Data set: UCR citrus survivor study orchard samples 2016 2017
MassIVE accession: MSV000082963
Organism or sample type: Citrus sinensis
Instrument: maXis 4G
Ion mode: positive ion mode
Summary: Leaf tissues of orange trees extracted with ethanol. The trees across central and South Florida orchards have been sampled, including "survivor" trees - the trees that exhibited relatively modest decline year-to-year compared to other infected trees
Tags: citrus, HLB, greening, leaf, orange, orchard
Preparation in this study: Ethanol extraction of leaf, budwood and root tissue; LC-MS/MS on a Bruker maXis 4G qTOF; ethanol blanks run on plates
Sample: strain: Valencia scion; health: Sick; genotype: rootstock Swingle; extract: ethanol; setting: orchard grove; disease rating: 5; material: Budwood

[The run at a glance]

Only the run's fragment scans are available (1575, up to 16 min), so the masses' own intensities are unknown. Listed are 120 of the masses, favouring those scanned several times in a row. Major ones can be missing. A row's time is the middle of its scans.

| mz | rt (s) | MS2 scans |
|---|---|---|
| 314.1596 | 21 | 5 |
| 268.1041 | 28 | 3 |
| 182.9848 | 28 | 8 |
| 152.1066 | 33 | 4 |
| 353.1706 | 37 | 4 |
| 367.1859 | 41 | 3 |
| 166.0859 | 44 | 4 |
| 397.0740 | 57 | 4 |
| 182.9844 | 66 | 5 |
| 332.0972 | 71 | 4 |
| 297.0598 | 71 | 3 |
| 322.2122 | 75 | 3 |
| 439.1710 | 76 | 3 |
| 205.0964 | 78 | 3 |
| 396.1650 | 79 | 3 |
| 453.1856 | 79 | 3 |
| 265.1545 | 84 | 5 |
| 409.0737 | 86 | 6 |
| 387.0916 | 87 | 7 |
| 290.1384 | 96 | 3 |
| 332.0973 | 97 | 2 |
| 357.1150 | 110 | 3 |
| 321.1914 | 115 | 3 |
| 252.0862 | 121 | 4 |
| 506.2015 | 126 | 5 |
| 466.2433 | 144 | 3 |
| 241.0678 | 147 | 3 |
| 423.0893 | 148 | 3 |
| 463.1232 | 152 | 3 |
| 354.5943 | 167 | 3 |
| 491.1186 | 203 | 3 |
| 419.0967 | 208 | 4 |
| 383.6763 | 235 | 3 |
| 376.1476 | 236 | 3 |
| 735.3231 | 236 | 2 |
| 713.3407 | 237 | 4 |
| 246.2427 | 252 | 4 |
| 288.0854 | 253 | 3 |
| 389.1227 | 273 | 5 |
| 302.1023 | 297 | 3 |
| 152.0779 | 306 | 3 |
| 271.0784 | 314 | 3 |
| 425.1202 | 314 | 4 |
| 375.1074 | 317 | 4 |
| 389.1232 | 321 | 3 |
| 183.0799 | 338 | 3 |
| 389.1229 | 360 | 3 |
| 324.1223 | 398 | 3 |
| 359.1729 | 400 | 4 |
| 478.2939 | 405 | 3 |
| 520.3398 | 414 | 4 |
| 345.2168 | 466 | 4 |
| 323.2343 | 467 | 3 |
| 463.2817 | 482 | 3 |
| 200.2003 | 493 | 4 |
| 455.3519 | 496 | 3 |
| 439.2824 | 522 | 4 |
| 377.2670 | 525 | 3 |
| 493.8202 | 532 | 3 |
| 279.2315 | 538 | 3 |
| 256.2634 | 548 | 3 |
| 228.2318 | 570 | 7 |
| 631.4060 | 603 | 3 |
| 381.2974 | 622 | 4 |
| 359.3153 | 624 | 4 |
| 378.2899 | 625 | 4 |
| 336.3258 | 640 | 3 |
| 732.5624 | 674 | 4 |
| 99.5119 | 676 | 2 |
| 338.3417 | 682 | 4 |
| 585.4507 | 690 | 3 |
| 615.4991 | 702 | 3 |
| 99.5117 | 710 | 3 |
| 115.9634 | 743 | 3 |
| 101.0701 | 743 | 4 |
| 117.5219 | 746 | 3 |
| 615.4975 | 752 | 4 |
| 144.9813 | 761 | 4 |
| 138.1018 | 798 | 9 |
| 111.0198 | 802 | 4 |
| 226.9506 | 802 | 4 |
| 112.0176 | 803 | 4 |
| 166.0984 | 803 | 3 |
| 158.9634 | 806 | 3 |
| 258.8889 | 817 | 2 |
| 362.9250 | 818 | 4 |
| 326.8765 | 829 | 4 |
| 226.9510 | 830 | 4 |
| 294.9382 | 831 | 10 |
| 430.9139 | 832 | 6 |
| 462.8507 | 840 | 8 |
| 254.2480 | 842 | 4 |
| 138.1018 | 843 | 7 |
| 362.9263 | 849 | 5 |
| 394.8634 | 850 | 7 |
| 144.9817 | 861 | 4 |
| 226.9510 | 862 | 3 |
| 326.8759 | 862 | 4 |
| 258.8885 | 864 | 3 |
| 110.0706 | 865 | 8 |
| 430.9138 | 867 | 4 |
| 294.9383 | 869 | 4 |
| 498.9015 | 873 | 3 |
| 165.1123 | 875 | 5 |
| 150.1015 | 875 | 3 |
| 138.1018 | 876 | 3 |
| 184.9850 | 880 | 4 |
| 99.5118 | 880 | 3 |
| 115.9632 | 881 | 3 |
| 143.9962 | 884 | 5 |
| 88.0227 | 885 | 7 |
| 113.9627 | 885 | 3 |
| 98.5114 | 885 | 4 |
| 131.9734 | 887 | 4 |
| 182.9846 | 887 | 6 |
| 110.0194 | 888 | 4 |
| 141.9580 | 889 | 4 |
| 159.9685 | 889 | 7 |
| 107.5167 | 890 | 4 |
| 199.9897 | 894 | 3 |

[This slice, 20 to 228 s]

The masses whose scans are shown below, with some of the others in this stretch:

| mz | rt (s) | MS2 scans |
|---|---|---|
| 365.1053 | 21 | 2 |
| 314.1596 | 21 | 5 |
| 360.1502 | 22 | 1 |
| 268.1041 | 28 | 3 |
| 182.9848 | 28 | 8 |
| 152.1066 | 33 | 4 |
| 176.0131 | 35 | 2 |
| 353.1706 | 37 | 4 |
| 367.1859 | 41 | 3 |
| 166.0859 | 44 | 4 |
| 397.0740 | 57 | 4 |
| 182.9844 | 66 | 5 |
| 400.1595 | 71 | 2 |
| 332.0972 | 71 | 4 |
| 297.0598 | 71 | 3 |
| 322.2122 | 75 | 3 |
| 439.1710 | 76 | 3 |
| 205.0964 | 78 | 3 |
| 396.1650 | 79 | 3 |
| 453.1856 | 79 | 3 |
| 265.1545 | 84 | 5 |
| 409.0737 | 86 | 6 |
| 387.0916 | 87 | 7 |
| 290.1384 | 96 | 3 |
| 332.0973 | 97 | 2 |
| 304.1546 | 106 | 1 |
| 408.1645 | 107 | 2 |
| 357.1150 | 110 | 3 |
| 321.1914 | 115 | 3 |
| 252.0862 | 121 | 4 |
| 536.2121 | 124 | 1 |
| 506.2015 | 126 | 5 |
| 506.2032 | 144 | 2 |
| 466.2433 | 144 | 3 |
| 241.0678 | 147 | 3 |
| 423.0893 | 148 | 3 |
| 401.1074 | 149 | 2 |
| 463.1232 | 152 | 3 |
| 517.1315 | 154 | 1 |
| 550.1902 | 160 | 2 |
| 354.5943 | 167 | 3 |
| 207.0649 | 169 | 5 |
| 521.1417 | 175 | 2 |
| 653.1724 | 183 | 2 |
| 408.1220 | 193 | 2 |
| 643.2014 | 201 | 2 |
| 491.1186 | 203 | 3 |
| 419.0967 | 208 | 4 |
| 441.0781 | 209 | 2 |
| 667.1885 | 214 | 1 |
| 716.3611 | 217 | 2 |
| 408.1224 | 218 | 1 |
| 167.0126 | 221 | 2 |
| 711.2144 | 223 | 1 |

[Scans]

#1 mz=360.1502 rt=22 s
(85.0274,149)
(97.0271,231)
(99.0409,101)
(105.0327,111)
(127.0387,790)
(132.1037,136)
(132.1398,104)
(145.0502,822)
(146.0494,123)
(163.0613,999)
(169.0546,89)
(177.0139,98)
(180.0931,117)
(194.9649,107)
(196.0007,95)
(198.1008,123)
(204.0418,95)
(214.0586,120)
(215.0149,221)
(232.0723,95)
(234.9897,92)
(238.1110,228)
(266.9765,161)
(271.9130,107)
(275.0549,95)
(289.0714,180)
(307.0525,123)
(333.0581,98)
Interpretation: The ion is C12H26NO11+. (p = 1.00).
Peak formulas, by exact mass:
163.0613 = C6H11O5+
145.0502 = C6H9O4+
127.0387 = C6H7O3+
105.0327 = C7H5O+
97.0271 = C5H5O2+
85.0274 = C4H5O2+

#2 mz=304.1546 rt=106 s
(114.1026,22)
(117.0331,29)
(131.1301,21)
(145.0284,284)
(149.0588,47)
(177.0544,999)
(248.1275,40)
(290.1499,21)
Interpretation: The ion is C17H22NO4+. (p = 0.99).
Peak formulas, by exact mass:
248.1275 = C14H18NO3+ (loss of C3H4O)
177.0544 = C10H9O3+
149.0588 = C9H9O2+
145.0284 = C9H5O2+

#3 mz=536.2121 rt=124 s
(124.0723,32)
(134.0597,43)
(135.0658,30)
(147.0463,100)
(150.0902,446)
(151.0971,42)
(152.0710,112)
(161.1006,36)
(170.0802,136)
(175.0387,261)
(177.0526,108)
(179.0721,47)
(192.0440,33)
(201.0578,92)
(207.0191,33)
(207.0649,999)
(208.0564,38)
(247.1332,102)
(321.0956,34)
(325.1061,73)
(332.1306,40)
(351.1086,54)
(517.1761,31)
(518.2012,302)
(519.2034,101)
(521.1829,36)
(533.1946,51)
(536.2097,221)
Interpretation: Likely formula C26H33NO11 ([M+H]+, ion C26H34NO11+). (p = 0.90). Likely class: Cinnamic acids and derivatives.
Peak formulas, by exact mass:
536.2097 = C26H34NO11+ precursor
518.2012 = C26H32NO10+ (loss of H2O)
351.1086 = C17H19O8+
325.1061 = C19H17O5+
247.1332 = C15H19O3+
207.0649 = C11H11O4+
175.0387 = C10H7O3+
170.0802 = C8H12NO3+
152.0710 = C8H10NO2+
151.0971 = C6H15O4+
150.0902 = C9H12NO+
134.0597 = C8H8NO+
Chance of each structure for C26H33NO11 [M+H]+:
CNCC(O)c1ccc(OC2OC(COC(=O)C=Cc3cc(OC)c(O)c(OC)c3)C(O)C(O)C2O)cc1 (in silico) 14%
something else 86%

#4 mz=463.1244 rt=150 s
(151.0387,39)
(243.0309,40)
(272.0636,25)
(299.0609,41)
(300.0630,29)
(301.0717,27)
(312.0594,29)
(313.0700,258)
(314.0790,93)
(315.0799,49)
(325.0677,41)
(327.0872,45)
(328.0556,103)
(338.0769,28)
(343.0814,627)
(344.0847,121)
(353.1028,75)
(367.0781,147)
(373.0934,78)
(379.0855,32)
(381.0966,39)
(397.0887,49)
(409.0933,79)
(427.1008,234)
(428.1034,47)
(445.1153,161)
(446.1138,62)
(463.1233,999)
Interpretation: The ion is C22H23O11+. (p = 1.00). Likely class: Flavonoids. Possibly formed in the source.
Peak formulas, by exact mass:
463.1233 = C22H23O11+ precursor
445.1153 = C22H21O10+ (loss of H2O)
427.1008 = C22H19O9+ (loss of 2 H2O)
409.0933 = C22H17O8+ (loss of 3 H2O)
397.0887 = C21H17O8+
381.0966 = C21H17O7+
373.0934 = C19H17O8+ (loss of C3H6O3)
367.0781 = C20H15O7+
353.1028 = C20H17O6+
343.0814 = C18H15O7+
327.0872 = C18H15O6+
325.0677 = C18H13O6+
313.0700 = C17H13O6+
301.0717 = C16H13O6+
299.0609 = C9H15O11+
151.0387 = C8H7O3+

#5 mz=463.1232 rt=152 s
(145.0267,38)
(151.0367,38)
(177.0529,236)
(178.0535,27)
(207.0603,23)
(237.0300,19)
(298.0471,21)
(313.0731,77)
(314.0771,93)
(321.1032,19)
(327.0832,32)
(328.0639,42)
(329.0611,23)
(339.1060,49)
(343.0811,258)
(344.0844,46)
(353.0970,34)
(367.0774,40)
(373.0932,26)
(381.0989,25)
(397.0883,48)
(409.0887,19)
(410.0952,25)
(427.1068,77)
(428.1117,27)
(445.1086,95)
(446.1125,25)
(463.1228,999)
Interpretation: The ion is C22H23O11+. (p = 1.00). Likely class: Flavonoids. Possibly formed in the source.
Peak formulas, by exact mass:
463.1228 = C22H23O11+ precursor
445.1086 = C22H21O10+ (loss of H2O)
409.0887 = C22H17O8+ (loss of 3 H2O)
397.0883 = C21H17O8+
381.0989 = C21H17O7+
373.0932 = C19H17O8+ (loss of C3H6O3)
367.0774 = C20H15O7+
343.0811 = C18H15O7+
339.1060 = C16H19O8+
327.0832 = C18H15O6+
177.0529 = C10H9O3+

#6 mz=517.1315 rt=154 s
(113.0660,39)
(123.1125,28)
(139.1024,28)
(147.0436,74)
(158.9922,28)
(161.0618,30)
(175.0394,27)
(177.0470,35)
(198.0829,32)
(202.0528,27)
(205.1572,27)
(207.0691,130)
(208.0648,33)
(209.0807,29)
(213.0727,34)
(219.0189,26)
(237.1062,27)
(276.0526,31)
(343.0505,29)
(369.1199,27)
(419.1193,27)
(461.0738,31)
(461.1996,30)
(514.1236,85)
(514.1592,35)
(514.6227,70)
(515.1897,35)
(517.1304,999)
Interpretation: Best ion formula, uncertain: C23H26NaO12+. Another ion of the same compound would help confirm this.

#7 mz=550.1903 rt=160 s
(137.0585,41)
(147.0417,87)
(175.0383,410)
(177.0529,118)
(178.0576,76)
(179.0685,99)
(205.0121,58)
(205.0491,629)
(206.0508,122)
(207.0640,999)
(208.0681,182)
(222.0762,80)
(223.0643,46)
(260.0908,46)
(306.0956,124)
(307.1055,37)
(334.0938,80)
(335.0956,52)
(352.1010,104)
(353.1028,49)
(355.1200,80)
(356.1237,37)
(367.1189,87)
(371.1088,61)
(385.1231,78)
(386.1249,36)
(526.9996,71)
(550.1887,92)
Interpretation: Likely formula C26H31NO12 ([M+H]+, ion C26H32NO12+). (p = 0.91).
Peak formulas, by exact mass:
550.1887 = C26H32NO12+ precursor
371.1088 = C20H19O7+
367.1189 = C21H19O6+
352.1010 = C16H18NO8+
335.0956 = C13H19O10+
334.0938 = C16H16NO7+
306.0956 = C15H16NO6+
260.0908 = C14H14NO4+
222.0762 = C11H12NO4+
207.0640 = C11H11O4+
205.0491 = C11H9O4+
179.0685 = C10H11O3+
177.0529 = C10H9O3+
175.0383 = C10H7O3+
137.0585 = C8H9O2+
Chance of each structure for C26H31NO12 [M+H]+:
COc1cc(C(O)C(CO)Oc2c(OC)cc(C=CC(=O)NC(CCC(=O)O)C(=O)O)cc2OC)ccc1O (in silico) 15%
something else 85%

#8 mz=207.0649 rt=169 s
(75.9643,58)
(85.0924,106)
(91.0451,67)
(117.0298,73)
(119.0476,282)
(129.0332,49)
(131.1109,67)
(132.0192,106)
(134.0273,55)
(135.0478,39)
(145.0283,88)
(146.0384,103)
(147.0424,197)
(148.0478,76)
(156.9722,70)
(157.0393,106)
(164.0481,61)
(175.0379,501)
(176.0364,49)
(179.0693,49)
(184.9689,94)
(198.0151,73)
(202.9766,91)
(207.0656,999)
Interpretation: The ion is C11H11O4+. Possibly formed in the source. (p = 1.00).
Peak formulas, by exact mass:
207.0656 = C11H11O4+ precursor
179.0693 = C10H11O3+ (loss of CO)
175.0379 = C10H7O3+ (loss of CH4O)
147.0424 = C9H7O2+ (loss of C2H4O2)
145.0283 = C9H5O2+ (loss of C2H6O2)
129.0332 = C9H5O+ (loss of C2H6O3)
119.0476 = C8H7O+ (loss of C3H4O3)

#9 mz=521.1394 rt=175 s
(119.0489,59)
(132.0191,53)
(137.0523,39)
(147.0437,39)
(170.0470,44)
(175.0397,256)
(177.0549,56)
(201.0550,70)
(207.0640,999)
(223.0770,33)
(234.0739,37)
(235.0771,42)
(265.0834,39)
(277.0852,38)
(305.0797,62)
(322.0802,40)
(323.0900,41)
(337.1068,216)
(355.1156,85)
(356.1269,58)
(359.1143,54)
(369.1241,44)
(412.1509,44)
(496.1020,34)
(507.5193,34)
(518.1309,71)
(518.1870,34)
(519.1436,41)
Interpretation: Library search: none. Tentative formulas, best first: C23H25N2O12+ 0.20; C15H31N4O12P2+ 0.13.

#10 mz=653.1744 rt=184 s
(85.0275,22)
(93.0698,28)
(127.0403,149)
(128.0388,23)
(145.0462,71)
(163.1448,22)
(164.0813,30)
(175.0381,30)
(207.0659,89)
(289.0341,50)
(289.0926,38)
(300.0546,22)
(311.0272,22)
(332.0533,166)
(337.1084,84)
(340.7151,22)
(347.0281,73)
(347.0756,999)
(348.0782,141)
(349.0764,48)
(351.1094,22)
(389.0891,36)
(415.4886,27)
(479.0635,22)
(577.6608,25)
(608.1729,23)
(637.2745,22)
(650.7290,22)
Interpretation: Likely formula C29H32O17 ([M+H]+, ion C29H33O17+). (p = 0.94).
Peak formulas, by exact mass:
349.0764 = C13H17O11+
347.0756 = C17H15O8+
337.1084 = C20H17O5+
289.0341 = C14H9O7+
207.0659 = C11H11O4+
Chance of each structure for C29H32O17 [M+H]+:
COc1cc(-c2oc3c(OC)c(O)cc(O)c3c(=O)c2OC2OC(COC(=O)CC(C)(O)CC(=O)O)C(O)C(O)C2O)ccc1O 29%
COc1cc(-c2oc3cc(O)c(OC)c(O)c3c(=O)c2OC2OC(COC(=O)CC(C)(O)CC(=O)O)C(O)C(O)C2O)ccc1O (in silico) 7%
something else 64%

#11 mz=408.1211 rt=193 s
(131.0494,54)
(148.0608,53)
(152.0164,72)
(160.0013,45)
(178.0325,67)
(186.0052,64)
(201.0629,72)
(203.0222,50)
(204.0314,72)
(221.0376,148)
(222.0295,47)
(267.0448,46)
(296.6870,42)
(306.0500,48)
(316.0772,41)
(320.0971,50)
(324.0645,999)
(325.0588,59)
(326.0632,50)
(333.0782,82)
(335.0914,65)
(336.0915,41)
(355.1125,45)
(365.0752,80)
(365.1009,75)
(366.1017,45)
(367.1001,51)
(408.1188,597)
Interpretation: Level 4: C16H20F3N3O4S | [M+H]+.
Peak formulas, by exact mass:
408.1188 = C16H21F3N3O4S+ precursor
365.0752 = C14H16F3N2O4S+ (loss of C2H5N)
355.1125 = C16H20FN2O4S+ (loss of HF2N)
335.0914 = C15H18F3O3S+ (loss of CH3N3O)
333.0782 = C15H16F3O3S+ (loss of CH5N3O)
326.0632 = C15H14F2NO3S+
201.0629 = C9H8F3N2+
148.0608 = C5H10NO4+

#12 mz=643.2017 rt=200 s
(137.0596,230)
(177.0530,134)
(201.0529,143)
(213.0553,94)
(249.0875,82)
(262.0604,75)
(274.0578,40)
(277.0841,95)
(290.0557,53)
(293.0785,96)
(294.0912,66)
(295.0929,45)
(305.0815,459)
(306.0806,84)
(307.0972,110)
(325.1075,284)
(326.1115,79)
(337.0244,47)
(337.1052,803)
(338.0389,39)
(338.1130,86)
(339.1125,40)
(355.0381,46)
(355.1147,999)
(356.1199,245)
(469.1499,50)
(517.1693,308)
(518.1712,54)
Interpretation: The ion is C32H35O14+. (p = 0.98). Likely class: 2-arylbenzofuran flavonoids.
Peak formulas, by exact mass:
517.1693 = C26H29O11+
469.1499 = C25H25O9+
355.1147 = C20H19O6+
337.1052 = C20H17O5+
325.1075 = C19H17O5+
307.0972 = C19H15O4+
305.0815 = C19H13O4+
293.0785 = C18H13O4+
277.0841 = C18H13O3+
213.0553 = C13H9O3+
201.0529 = C12H9O3+
177.0530 = C10H9O3+
137.0596 = C8H9O2+

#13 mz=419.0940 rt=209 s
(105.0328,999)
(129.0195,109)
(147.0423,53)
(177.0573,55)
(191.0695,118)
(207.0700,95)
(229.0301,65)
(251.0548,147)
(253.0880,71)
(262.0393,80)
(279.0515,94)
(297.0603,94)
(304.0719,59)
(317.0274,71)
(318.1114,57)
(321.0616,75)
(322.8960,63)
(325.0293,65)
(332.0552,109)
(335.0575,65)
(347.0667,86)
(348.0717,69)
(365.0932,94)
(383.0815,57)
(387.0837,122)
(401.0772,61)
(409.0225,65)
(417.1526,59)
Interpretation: Best ion formula, uncertain: C20H19O10+. This scan alone may not settle the call. (p = 0.82).
Peak formulas, by exact mass:
335.0575 = C19H11O6+
321.0616 = C15H13O8+ (loss of C5H6O2)
317.0274 = C15H9O8+
297.0603 = C13H13O8+
279.0515 = C13H11O7+
251.0548 = C12H11O6+
191.0695 = C11H11O3+
105.0328 = C7H5O+

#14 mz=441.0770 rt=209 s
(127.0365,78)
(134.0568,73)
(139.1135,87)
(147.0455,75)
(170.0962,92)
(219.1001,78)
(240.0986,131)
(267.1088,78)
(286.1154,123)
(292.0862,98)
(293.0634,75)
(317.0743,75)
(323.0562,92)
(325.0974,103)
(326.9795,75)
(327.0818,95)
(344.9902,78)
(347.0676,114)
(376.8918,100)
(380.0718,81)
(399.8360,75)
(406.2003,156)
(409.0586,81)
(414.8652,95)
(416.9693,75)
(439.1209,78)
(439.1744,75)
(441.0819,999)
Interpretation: Best ion formula, uncertain: C20H18NaO10+. Another ion of the same compound would help confirm this.

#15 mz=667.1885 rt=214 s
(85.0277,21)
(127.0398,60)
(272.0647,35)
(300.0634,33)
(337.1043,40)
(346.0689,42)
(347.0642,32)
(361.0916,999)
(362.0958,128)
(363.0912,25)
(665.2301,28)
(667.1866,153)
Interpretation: Likely formula C30H34O17 ([M+H]+, ion C30H35O17+). (p = 0.96). Likely class: Flavonoids.
Peak formulas, by exact mass:
667.1866 = C30H35O17+ precursor
361.0916 = C18H17O8+
127.0398 = C6H7O3+
Chance of each structure for C30H34O17 [M+H]+:
COc1cc(-c2cc(=O)c3c(O)c(OC)c(OC4OC(COC(=O)CC(C)(O)CC(=O)O)C(O)C(O)C4O)c(OC)c3o2)ccc1O 13%
COc1cc(-c2cc(=O)c3c(O)c(OC)c(O)c(OC)c3o2)ccc1OC1OC(COC(=O)CC(C)(O)CC(=O)O)C(O)C(O)C1O 9%
COc1cc(-c2cc(=O)c3c(O)c(OC)c(OC4OC(COC(=O)CC(C)(O)CC(=O)O)C(O)C(O)C4O)cc3o2)cc(OC)c1O (in silico) 7%
something else 71%

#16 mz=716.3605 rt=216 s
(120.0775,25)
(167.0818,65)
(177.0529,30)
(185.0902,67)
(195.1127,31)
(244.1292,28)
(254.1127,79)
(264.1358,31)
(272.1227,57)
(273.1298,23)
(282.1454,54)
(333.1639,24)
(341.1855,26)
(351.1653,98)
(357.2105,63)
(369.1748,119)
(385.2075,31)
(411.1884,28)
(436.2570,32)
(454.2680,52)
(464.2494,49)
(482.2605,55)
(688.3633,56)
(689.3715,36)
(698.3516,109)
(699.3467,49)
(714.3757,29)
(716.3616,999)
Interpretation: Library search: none. Tentative formulas, best first: C33H54N3O14+ 0.18. Mass differences fit H2O to 698.3516, CO to 688.3633.

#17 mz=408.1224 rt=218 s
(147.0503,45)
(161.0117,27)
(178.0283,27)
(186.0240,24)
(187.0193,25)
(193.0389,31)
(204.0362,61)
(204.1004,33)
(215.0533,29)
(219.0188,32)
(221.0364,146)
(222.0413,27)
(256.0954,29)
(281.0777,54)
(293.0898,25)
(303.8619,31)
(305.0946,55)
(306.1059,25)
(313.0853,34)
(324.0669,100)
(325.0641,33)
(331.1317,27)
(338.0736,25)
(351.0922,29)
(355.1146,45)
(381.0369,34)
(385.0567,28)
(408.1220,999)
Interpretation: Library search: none. Tentative formulas, best first: C18H22N3O6S+ 0.77. If right, neutral C18H21N3O6S, [M+H]+. Assuming C18H22N3O6S+: fragment formulas: 351.0922 C17H19O6S+, 325.0641 C17H13N2O3S+, 313.0853 C13H17N2O5S+, 306.1059 C14H16N3O5+, 305.0946 C15H17N2O3S+, 293.0898 C17H13N2O3+, 204.1004 C12H14NO2+.

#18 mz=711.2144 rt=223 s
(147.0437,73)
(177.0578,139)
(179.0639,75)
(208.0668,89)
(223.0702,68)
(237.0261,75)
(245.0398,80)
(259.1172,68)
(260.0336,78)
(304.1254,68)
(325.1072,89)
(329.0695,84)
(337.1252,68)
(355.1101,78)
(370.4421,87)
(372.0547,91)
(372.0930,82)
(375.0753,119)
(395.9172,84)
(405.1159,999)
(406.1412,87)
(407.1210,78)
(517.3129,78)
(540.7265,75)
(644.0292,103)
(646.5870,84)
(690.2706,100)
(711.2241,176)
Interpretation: Likely formula C32H38O18 ([M+H]+, ion C32H39O18+). This scan alone may not settle the call. (p = 0.80).
Peak formulas, by exact mass:
405.1159 = C20H21O9+
375.0753 = C11H19O14+
355.1101 = C27H15O+
337.1252 = C17H21O7+
329.0695 = C10H17O12+
325.1072 = C19H17O5+
259.1172 = C12H19O6+
147.0437 = C9H7O2+

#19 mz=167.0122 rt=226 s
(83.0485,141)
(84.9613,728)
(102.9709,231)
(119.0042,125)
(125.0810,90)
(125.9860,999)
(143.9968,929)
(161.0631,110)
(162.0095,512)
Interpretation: Reads as inorganic or metal-containing ion. (p = 0.80)

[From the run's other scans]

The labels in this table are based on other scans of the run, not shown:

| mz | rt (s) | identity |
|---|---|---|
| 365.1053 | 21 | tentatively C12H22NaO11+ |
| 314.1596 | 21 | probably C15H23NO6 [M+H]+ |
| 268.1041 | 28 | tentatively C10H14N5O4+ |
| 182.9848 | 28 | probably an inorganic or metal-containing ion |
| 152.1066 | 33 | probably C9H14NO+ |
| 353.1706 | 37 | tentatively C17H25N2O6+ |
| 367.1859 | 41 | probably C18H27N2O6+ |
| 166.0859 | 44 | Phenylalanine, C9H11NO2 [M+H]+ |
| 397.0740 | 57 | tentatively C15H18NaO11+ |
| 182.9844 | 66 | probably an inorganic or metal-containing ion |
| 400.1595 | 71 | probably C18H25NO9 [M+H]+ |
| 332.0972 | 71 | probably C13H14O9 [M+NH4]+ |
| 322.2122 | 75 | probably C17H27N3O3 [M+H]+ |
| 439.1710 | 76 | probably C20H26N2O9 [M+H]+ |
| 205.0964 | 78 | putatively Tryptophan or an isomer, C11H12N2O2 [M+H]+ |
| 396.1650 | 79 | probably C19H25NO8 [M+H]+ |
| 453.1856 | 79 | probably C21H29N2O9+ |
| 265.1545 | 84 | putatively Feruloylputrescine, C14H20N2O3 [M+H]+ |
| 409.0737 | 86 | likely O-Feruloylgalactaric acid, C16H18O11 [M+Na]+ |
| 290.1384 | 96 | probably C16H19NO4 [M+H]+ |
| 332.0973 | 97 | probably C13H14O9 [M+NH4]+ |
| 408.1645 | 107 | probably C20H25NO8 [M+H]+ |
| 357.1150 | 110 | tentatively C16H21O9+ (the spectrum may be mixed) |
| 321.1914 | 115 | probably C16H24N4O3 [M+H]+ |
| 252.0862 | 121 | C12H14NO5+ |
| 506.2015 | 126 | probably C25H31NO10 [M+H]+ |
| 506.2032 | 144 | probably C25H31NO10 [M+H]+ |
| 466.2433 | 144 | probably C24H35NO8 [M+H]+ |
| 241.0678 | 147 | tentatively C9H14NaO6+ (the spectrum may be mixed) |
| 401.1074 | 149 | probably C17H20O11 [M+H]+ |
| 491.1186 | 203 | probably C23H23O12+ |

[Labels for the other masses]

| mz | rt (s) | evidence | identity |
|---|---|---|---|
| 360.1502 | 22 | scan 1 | C12H26NO11+ |
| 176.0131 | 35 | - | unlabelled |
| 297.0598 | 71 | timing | probably [M+H-H2O]+ of the molecule that gives 332.0972 (C13H14O9) |
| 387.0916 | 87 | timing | probably [M+H]+ of the molecule that gives 409.0737 (likely O-Feruloylgalactaric acid) |
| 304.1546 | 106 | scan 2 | C17H22NO4+ |
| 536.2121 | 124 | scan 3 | probably C26H33NO11 [M+H]+ |
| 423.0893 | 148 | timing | probably [M+Na]+ of the molecule that gives 401.1074 (C17H20O11) |
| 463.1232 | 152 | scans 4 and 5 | C22H23O11+ |
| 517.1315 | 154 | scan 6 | tentatively C23H26NaO12+ |
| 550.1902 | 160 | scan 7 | probably C26H31NO12 [M+H]+ |
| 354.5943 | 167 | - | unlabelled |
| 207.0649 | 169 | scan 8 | C11H11O4+ |
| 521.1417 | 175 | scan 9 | unlabelled |
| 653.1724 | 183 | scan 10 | probably C29H32O17 [M+H]+ |
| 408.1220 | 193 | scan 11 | probably C16H20F3N3O4S [M+H]+ |
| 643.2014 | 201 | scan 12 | C32H35O14+ |
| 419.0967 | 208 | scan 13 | tentatively C20H19O10+ |
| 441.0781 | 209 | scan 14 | tentatively C20H18NaO10+ |
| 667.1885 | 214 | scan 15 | probably C30H34O17 [M+H]+ |
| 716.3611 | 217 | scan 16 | unlabelled |
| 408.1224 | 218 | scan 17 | unlabelled |
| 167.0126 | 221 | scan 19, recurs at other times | probably an inorganic or metal-containing ion (perhaps background, or a peak's tail) |
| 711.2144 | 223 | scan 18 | probably C32H38O18 [M+H]+ |

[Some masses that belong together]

- At 71 s, 2 masses probably come from one molecule, C13H14O9: 332.0972 [M+NH4]+ and 297.0598 [M+H-H2O]+.
- At 86 s, 2 masses probably come from one molecule, likely O-Feruloylgalactaric acid (C16H18O11): 409.0737 [M+Na]+ and 387.0916 [M+H]+.
- At 149 s, 2 masses probably come from one molecule, C17H20O11: 401.1074 [M+H]+ and 423.0893 [M+Na]+.